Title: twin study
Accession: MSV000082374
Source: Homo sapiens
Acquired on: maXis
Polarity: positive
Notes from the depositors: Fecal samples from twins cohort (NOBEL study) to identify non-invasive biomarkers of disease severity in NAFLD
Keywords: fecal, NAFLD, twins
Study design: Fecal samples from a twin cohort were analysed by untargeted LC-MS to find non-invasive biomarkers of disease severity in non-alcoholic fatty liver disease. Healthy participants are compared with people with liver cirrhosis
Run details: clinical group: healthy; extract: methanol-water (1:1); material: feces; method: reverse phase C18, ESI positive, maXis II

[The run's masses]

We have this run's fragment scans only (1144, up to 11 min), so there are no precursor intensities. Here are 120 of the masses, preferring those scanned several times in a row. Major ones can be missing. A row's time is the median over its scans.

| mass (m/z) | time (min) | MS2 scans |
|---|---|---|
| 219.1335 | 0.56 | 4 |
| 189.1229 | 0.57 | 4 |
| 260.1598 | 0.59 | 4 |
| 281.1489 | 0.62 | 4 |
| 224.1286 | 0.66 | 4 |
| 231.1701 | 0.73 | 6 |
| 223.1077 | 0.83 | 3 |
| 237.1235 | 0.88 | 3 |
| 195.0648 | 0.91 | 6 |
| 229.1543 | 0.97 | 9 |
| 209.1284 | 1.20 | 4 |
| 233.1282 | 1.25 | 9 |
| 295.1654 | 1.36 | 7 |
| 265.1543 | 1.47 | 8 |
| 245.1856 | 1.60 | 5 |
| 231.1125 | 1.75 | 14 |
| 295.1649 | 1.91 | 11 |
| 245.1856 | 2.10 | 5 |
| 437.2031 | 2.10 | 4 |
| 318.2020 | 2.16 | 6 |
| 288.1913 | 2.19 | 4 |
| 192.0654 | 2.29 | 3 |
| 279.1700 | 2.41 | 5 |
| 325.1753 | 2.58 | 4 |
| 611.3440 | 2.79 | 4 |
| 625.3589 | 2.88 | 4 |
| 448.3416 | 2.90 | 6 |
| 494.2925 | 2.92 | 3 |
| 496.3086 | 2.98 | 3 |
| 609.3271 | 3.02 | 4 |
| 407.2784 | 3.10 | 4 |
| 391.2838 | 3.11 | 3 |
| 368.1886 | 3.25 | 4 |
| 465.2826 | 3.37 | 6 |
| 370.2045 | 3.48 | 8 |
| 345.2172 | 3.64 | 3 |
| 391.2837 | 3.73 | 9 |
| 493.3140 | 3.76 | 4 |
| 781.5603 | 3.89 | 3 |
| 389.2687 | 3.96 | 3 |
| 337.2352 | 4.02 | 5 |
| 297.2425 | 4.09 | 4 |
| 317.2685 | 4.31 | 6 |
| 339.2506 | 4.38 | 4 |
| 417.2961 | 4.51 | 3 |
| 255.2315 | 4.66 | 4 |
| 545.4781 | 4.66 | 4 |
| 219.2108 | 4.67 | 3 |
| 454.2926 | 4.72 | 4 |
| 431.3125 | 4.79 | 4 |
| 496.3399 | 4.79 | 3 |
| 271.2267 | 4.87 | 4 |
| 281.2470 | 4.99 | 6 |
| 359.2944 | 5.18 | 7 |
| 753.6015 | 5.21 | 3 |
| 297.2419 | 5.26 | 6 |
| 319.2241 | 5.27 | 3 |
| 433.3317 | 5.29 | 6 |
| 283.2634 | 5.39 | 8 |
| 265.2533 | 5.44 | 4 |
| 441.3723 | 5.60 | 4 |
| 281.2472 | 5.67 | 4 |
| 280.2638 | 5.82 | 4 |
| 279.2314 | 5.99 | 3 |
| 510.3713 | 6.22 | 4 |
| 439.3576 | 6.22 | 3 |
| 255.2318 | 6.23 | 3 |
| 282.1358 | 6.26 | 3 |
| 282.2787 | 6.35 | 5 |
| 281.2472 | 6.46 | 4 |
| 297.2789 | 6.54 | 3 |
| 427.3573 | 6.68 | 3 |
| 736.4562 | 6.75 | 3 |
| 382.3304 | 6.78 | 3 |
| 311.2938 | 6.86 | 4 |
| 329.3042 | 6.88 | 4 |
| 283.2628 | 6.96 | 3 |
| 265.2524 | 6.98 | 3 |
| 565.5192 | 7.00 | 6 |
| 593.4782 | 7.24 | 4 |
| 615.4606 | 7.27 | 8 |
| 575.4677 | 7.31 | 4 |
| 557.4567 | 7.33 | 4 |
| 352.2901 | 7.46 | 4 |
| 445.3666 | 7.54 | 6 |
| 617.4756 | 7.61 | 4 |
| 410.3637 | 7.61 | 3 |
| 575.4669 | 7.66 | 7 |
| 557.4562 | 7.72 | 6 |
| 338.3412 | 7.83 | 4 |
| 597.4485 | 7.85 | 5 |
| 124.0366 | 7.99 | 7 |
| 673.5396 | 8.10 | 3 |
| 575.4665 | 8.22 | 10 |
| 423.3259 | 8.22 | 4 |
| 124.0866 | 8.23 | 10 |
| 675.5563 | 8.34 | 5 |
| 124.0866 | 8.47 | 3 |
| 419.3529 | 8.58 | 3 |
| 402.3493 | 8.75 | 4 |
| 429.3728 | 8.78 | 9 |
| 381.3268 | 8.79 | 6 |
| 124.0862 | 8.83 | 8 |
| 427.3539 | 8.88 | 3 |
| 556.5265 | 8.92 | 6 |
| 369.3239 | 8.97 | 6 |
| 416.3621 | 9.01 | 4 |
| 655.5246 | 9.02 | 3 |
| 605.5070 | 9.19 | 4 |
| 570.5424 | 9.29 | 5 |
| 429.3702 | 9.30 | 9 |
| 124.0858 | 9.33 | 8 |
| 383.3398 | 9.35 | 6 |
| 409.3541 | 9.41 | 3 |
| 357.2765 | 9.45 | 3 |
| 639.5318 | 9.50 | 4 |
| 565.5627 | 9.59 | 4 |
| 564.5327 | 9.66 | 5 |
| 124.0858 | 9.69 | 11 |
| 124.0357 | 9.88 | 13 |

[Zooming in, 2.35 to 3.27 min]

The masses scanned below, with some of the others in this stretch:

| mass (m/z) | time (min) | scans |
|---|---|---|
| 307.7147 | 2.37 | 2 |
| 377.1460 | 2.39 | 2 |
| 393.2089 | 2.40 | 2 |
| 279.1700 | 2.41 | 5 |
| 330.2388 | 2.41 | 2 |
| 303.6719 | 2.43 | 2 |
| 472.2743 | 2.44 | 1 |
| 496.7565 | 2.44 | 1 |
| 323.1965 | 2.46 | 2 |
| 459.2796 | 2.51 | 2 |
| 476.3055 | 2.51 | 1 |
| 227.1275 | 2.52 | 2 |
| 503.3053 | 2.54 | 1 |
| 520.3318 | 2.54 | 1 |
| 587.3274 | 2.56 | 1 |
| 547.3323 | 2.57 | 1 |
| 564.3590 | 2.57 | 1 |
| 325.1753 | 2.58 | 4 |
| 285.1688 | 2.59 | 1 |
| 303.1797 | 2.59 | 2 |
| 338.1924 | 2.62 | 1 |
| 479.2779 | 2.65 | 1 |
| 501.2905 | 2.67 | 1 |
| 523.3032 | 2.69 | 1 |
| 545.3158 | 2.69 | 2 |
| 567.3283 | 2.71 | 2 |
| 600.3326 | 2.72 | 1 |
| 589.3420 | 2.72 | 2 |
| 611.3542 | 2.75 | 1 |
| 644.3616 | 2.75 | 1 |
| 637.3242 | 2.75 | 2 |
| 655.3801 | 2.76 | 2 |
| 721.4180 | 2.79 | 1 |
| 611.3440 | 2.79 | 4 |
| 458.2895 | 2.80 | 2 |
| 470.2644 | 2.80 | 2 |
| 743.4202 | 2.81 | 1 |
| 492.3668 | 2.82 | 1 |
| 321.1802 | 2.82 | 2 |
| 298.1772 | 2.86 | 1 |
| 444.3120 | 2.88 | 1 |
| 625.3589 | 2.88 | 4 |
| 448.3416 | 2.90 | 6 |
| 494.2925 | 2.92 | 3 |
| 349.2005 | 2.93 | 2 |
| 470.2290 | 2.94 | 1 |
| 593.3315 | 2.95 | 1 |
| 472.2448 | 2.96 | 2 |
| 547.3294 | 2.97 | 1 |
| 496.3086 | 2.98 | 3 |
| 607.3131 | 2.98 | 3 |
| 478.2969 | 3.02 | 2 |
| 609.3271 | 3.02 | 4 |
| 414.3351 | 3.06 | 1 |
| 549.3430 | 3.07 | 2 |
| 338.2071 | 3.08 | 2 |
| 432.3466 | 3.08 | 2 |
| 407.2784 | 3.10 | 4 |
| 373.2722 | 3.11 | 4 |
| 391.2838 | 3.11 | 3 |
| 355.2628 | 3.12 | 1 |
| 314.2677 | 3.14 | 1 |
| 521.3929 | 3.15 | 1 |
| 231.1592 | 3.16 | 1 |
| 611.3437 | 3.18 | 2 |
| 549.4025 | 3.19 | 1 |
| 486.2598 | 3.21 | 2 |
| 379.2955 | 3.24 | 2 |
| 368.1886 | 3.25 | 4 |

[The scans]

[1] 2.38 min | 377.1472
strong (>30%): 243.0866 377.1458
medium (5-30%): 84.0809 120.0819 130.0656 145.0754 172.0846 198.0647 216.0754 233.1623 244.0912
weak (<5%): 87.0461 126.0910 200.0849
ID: Tentatively Riboflavin, Cc1cc2nc3c(=O)[nH]c(=O)nc-3n(CC(O)C(O)C(O)CO)c2cc1C (C17H20N4O6, [M+H]+). Class: Pteridines and derivatives. A better scan would help confirm this.
Peaks:
- 377.1458 precursor
- 216.0754 C11H10N3O2+
- 198.0647 C11H8N3O+
- 145.0754 C9H9N2+
- 130.0656 C9H8N+
- 126.0910 C7H12NO+
- 84.0809 C5H10N+
Chance of each structure for C17H20N4O6 [M+H]+:
- Riboflavin, Cc1cc2nc3c(=O)[nH]c(=O)nc-3n(CC(O)C(O)C(O)CO)c2cc1C 0.50
- Cc1ccc2c(nc3c(=O)[nH]c(=O)nc-3n2CC(O)C(O)C(O)CO)c1C 0.05
- other 0.45

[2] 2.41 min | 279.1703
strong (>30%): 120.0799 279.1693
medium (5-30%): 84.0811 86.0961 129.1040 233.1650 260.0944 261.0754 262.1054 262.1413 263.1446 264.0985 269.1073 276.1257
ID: C15H23N2O3+; most likely C15H22N2O3 as [M+H]+. No structure assigned.
Peaks:
- 279.1693 precursor
- 233.1650 C14H21N2O+ (loss of CH2O2)
- 120.0799 C8H10N+
- 86.0961 C5H12N+
- 84.0811 C5H10N+

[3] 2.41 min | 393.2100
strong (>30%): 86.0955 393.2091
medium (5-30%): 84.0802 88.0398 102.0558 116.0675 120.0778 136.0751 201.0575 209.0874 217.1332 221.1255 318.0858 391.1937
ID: Small ions: 102.0558 C4H8NO2+, 88.0398 C3H6NO2+, 86.0955 C5H12N+, 84.0802 C5H10N+.

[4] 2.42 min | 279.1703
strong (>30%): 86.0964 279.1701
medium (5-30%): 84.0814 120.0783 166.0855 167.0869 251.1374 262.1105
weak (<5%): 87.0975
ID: Tentatively H-Leu-Phe-OH, CC(C)CC(N)C(=O)NC(Cc1ccccc1)C(=O)O or a related isomer (C15H22N2O3, [M+H]+). Class: Carboxylic acids and derivatives.
Peaks:
- 279.1701 precursor
- 251.1374 C13H19N2O3+ (loss of C2H4)
- 166.0855 C9H12NO2+
- 86.0964 C5H12N+
- 84.0814 C5H10N+
Chance of each structure for C15H22N2O3 [M+H]+:
- H-Leu-Phe-OH, CC(C)CC(N)C(=O)NC(Cc1ccccc1)C(=O)O 0.07
- H-Ile-Phe, CCC(C)C(N)C(=O)NC(Cc1ccccc1)C(=O)O 0.07
- other 0.86

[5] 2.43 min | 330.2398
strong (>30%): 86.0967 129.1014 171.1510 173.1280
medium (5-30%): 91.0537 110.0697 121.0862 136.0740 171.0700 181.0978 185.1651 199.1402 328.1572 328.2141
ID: Best ion formula, uncertain: C16H32N3O4+. A better scan would help confirm this.

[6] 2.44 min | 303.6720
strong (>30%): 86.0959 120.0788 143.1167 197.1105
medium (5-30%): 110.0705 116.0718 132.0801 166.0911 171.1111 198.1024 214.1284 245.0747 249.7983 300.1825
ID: Small ions: 86.0959 C5H12N+.

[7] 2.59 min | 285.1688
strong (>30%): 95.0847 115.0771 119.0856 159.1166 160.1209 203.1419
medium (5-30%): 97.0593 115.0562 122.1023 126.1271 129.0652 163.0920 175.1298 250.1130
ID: C15H25O5+; most likely C15H24O5 as [M+H]+. No structure assigned. Some main peaks are unassigned, so the spectrum may be mixed.

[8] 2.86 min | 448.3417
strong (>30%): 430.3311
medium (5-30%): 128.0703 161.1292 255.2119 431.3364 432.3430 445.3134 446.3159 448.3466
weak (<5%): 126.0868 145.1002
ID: The ion is C27H46NO4+. A better scan would help confirm this.
Peaks:
- 430.3311 C27H44NO3+ (loss of H2O)
- 255.2119 C19H27+
- 145.1002 C11H13+
- 128.0703 C6H10NO2+

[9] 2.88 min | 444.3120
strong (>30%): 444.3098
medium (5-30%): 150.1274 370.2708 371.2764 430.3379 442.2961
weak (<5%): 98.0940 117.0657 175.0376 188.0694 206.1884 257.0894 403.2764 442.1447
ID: Small ions: 150.1274 C10H16N+.

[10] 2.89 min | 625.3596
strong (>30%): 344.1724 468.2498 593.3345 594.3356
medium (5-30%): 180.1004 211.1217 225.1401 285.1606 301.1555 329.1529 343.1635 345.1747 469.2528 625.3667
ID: C34H49N4O7+; most likely C34H48N4O7 as [M+H]+. No structure assigned. A better scan would help confirm this.
Peaks:
- 593.3345 C33H45N4O6+ (loss of CH4O)
- 344.1724 C19H24N2O4+•
- 343.1635 C19H23N2O4+
- 329.1529 C23H21O2+
- 301.1555 C17H21N2O3+
- 285.1606 C17H21N2O2+
- 211.1217 C14H15N2+

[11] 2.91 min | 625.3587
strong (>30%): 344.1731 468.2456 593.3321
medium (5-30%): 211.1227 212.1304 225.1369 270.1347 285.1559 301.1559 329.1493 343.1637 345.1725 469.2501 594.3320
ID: C34H49N4O7+; most likely C34H48N4O7 as [M+H]+. No structure assigned. A better scan would help confirm this.
Peaks:
- 593.3321 C33H45N4O6+ (loss of CH4O)
- 468.2456 C26H34N3O5+
- 344.1731 C22H22N3O+
- 343.1637 C19H23N2O4+
- 329.1493 C18H21N2O4+
- 301.1559 C17H21N2O3+
- 285.1559 C12H21N4O4+
- 270.1347 C13H20NO5+
- 225.1369 C15H17N2+
- 212.1304 C14H16N2+•
- 211.1227 C14H15N2+

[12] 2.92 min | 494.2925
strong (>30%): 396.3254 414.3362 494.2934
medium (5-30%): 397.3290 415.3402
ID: C27H44NO5S+; most likely C27H43NO5S as [M+H]+. No structure assigned.
Peaks:
- 494.2934 precursor
- 414.3362 C27H44NO2+ (loss of SO3)
- 396.3254 C27H42NO+ (loss of H2O4S)

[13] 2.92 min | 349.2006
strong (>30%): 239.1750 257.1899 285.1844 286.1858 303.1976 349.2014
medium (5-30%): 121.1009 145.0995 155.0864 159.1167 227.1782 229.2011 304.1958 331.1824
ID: The ion is C20H29O5+. A better scan would help confirm this.

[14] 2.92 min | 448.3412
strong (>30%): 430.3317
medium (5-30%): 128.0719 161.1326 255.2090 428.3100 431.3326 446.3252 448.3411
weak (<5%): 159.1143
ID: The ion is C27H46NO4+. A better scan would help confirm this.
Peaks:
- 448.3411 precursor
- 430.3317 C27H44NO3+ (loss of H2O)
- 255.2090 C19H27+
- 161.1326 C12H17+

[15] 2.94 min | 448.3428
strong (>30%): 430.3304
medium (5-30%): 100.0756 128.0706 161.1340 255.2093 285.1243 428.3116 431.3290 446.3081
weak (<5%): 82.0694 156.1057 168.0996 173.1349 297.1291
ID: The ion is C27H46NO4+. A better scan would help confirm this.
Peaks:
- 430.3304 C27H44NO3+ (loss of H2O)
- 255.2093 C19H27+
- 128.0706 C6H10NO2+
- 100.0756 C5H10NO+

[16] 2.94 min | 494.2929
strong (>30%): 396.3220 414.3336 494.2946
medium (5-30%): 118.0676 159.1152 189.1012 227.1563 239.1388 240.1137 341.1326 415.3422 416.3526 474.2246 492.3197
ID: Best ion formula, uncertain: C27H44NO5S+.

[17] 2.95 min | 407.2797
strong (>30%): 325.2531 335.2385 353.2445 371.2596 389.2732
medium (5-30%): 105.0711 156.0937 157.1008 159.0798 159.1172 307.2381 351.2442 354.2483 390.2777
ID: Mass differences fit 2 H2O to 371.2596. Small ions: 159.1172 C12H15+, 157.1008 C12H13+.

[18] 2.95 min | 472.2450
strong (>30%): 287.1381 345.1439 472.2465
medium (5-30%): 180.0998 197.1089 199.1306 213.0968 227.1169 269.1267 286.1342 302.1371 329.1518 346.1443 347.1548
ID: Unassigned.

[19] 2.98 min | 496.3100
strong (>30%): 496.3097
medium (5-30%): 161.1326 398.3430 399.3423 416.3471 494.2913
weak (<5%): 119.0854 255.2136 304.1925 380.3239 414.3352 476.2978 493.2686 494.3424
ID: Best ion formula, uncertain: C27H46NO5S+.

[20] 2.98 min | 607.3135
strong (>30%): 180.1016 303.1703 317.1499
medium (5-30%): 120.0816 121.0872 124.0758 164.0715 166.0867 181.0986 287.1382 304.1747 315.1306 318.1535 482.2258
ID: C33H43N4O7+; most likely C33H42N4O7 as [M+H]+. No structure assigned.
Peaks:
- 482.2258 C26H32N3O6+
- 317.1499 C17H21N2O4+
- 303.1703 C17H23N2O3+
- 287.1382 C16H19N2O3+
- 180.1016 C10H14NO2+
- 166.0867 C9H12NO2+
- 124.0758 C7H10NO+
- 120.0816 C8H10N+

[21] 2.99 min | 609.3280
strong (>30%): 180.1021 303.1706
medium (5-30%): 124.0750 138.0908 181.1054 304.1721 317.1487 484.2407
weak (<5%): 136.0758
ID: C33H45N4O7+; most likely C33H44N4O7 as [M+H]+. No structure assigned.
Peaks:
- 484.2407 C26H34N3O6+
- 317.1487 C17H21N2O4+
- 303.1706 C17H23N2O3+
- 180.1021 C10H14NO2+
- 138.0908 C8H12NO+
- 136.0758 C8H10NO+
- 124.0750 C7H10NO+

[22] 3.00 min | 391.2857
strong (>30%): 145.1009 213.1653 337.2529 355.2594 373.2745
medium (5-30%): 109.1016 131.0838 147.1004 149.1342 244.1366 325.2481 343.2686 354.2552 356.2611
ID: Mass differences fit H2O to 373.2745, 3 H2O to 337.2529. Small ions: 145.1009 C11H13+, 109.1016 C8H13+.

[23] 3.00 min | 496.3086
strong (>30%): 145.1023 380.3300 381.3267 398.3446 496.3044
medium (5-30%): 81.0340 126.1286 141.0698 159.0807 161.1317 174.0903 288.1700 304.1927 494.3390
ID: Best ion formula, uncertain: C27H46NO5S+.

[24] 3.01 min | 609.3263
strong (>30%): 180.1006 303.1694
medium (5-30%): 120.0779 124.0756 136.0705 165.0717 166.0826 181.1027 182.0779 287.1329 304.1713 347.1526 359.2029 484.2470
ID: C33H45N4O7+; most likely C33H44N4O7 as [M+H]+. No structure assigned.
Peaks:
- 484.2470 C31H34NO4+
- 303.1694 C17H23N2O3+
- 287.1329 C11H19N4O5+
- 180.1006 C10H14NO2+
- 166.0826 C4H12N3O4+
- 136.0705 C3H10N3O3+
- 124.0756 C7H10NO+

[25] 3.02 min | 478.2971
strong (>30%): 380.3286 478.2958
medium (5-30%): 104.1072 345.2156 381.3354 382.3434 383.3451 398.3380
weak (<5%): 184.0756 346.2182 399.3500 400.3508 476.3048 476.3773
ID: Best ion formula, uncertain: C27H44NO4S+. A better scan would help confirm this.

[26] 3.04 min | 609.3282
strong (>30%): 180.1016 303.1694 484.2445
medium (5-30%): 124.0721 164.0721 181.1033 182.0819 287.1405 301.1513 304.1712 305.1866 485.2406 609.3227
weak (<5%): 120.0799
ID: C33H45N4O7+; most likely C33H44N4O7 as [M+H]+. No structure assigned.
Peaks:
- 609.3227 precursor
- 305.1866 C17H25N2O3+
- 303.1694 C17H23N2O3+
- 182.0819 C9H12NO3+
- 180.1016 C10H14NO2+
- 120.0799 C8H10N+

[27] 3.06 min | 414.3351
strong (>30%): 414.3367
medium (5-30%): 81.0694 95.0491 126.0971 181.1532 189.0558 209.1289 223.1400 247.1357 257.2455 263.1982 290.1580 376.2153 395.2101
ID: Best ion formula, uncertain: C27H44NO2+. A better scan would help confirm this.

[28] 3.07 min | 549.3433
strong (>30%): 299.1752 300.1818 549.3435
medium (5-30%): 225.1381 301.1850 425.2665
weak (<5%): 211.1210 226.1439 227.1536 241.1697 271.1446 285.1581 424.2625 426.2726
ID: C32H45N4O4+; most likely C32H44N4O4 as [M+H]+. No structure assigned. Class: Tetrapyrroles and derivatives. A better scan would help confirm this.
Peaks:
- 549.3435 precursor
- 425.2665 C27H37O4+
- 424.2625 C30H34NO+
- 300.1818 C18H24N2O2+•
- 299.1752 C18H23N2O2+
- 285.1581 C17H21N2O2+
- 271.1446 C16H19N2O2+
- 241.1697 C16H21N2+
- 227.1536 C15H19N2+
- 225.1381 C15H17N2+
- 211.1210 C11H17NO3+•

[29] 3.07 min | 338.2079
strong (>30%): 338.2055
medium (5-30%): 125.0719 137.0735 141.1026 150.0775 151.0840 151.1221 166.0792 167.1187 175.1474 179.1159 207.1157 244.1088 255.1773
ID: Small ions: 151.1221 C9H15N2+, 141.1026 C7H13N2O+.

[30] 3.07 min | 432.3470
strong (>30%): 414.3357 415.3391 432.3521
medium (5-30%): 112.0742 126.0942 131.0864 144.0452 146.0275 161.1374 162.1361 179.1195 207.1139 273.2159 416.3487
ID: Mass differences fit H2O to 414.3357.

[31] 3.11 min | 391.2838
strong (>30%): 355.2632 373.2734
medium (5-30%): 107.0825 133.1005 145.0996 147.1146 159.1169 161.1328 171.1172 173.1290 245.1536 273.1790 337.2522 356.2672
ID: The ion is C24H39O4+. Class: Steroids and steroid derivatives.
Peaks:
- 373.2734 C24H37O3+ (loss of H2O)
- 355.2632 C24H35O2+ (loss of 2 H2O)
- 337.2522 C24H33O+ (loss of 3 H2O)
- 245.1536 C16H21O2+
- 171.1172 C13H15+
- 161.1328 C12H17+
- 159.1169 C12H15+
- 133.1005 C10H13+

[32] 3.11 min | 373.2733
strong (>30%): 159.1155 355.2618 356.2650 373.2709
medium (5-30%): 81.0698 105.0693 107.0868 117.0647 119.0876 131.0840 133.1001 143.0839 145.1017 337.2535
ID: Best ion formula, uncertain: C24H37O3+. A better scan would help confirm this.

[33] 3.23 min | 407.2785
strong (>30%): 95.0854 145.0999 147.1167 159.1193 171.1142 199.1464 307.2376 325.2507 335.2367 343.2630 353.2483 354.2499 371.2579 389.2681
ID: The ion is C24H39O5+.
Peaks:
- 389.2681 C24H37O4+ (loss of H2O)
- 371.2579 C24H35O3+ (loss of 2 H2O)
- 353.2483 C24H33O2+ (loss of 3 H2O)
- 343.2630 C23H35O2+ (loss of CH2O2 + H2O)
- 335.2367 C24H31O+
- 325.2507 C23H33O+
- 199.1464 C15H19+
- 147.1167 C11H15+
- 145.0999 C11H13+
- 95.0854 C7H11+

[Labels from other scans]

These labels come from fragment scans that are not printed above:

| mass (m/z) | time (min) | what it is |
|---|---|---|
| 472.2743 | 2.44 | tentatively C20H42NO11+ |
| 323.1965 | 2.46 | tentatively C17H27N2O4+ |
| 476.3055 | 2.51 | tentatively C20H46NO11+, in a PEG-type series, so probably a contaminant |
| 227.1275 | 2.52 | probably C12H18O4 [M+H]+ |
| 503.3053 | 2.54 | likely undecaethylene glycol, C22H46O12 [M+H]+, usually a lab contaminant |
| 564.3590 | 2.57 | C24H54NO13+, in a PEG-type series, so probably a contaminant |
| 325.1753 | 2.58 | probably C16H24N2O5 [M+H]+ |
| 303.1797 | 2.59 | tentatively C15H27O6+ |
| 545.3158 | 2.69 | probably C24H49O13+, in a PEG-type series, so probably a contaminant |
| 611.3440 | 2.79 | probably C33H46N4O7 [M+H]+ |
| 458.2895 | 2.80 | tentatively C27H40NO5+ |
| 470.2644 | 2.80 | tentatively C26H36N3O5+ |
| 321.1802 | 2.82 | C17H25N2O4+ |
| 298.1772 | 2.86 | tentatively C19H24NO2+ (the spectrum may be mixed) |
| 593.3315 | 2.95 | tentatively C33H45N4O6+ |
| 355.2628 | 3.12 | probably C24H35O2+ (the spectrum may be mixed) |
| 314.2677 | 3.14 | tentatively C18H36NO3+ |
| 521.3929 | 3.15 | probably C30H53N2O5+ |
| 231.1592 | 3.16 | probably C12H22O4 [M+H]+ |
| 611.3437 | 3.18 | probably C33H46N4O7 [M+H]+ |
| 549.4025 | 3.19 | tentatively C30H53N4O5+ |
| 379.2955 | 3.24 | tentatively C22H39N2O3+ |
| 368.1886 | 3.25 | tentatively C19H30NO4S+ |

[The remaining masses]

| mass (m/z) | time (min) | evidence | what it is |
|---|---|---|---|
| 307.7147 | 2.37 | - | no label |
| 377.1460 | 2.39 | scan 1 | tentatively Riboflavin, C17H20N4O6 [M+H]+ |
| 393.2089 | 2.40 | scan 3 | no label |
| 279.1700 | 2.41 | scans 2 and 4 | tentatively H-Leu-Phe-OH or an isomer, C15H22N2O3 [M+H]+ |
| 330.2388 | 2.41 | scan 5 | tentatively C16H32N3O4+ |
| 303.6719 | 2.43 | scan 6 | no label |
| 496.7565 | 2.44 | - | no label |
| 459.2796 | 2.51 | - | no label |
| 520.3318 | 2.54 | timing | probably [M+NH4]+ of the molecule that gives 503.3053 (likely undecaethylene glycol), usually a lab contaminant |
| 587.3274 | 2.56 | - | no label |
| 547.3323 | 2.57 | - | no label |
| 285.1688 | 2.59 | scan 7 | probably C15H24O5 [M+H]+ (the spectrum may be mixed) |
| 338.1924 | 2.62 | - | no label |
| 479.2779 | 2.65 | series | probably an ethoxylated polymer, one of a series with steps of C2H4O |
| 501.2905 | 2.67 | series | probably an ethoxylated polymer, one of a series with steps of C2H4O |
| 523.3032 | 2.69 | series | probably an ethoxylated polymer, one of a series with steps of C2H4O |
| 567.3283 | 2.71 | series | probably an ethoxylated polymer, one of a series with steps of C2H4O |
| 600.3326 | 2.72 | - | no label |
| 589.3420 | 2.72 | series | probably an ethoxylated polymer, one of a series with steps of C2H4O |
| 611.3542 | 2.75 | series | probably an ethoxylated polymer, one of a series with steps of C2H4O |
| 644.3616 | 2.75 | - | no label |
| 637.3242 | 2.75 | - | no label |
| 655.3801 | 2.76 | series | probably an ethoxylated polymer, one of a series with steps of C2H4O |
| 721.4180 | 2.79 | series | probably an ethoxylated polymer, one of a series with steps of C2H4O |
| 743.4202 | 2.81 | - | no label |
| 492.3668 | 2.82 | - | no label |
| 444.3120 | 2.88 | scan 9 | no label |
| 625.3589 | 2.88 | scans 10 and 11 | probably C34H48N4O7 [M+H]+ |
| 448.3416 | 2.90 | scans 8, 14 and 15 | probably C27H46NO4+ |
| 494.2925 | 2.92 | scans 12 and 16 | probably C27H43NO5S [M+H]+ |
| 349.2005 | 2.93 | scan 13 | probably C20H29O5+ |
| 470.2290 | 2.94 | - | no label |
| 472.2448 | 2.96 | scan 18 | no label |
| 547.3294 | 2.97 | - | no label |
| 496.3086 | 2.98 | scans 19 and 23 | tentatively C27H46NO5S+ |
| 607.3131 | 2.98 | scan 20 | probably C33H42N4O7 [M+H]+ |
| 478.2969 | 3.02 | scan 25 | tentatively C27H44NO4S+ |
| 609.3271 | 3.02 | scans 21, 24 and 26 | probably C33H44N4O7 [M+H]+ |
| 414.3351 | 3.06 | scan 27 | tentatively C27H44NO2+ |
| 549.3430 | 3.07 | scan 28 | probably C32H44N4O4 [M+H]+ |
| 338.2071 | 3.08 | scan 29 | no label |
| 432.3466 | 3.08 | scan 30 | no label |
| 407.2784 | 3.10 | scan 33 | C24H39O5+ |
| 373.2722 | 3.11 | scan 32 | tentatively C24H37O3+ |
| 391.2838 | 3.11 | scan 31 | C24H39O4+ |
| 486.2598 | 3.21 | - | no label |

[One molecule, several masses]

- At 2.54 min, 2 masses probably come from one molecule, likely undecaethylene glycol (C22H46O12), usually a lab contaminant: 503.3053 [M+H]+ and 520.3318 [M+NH4]+.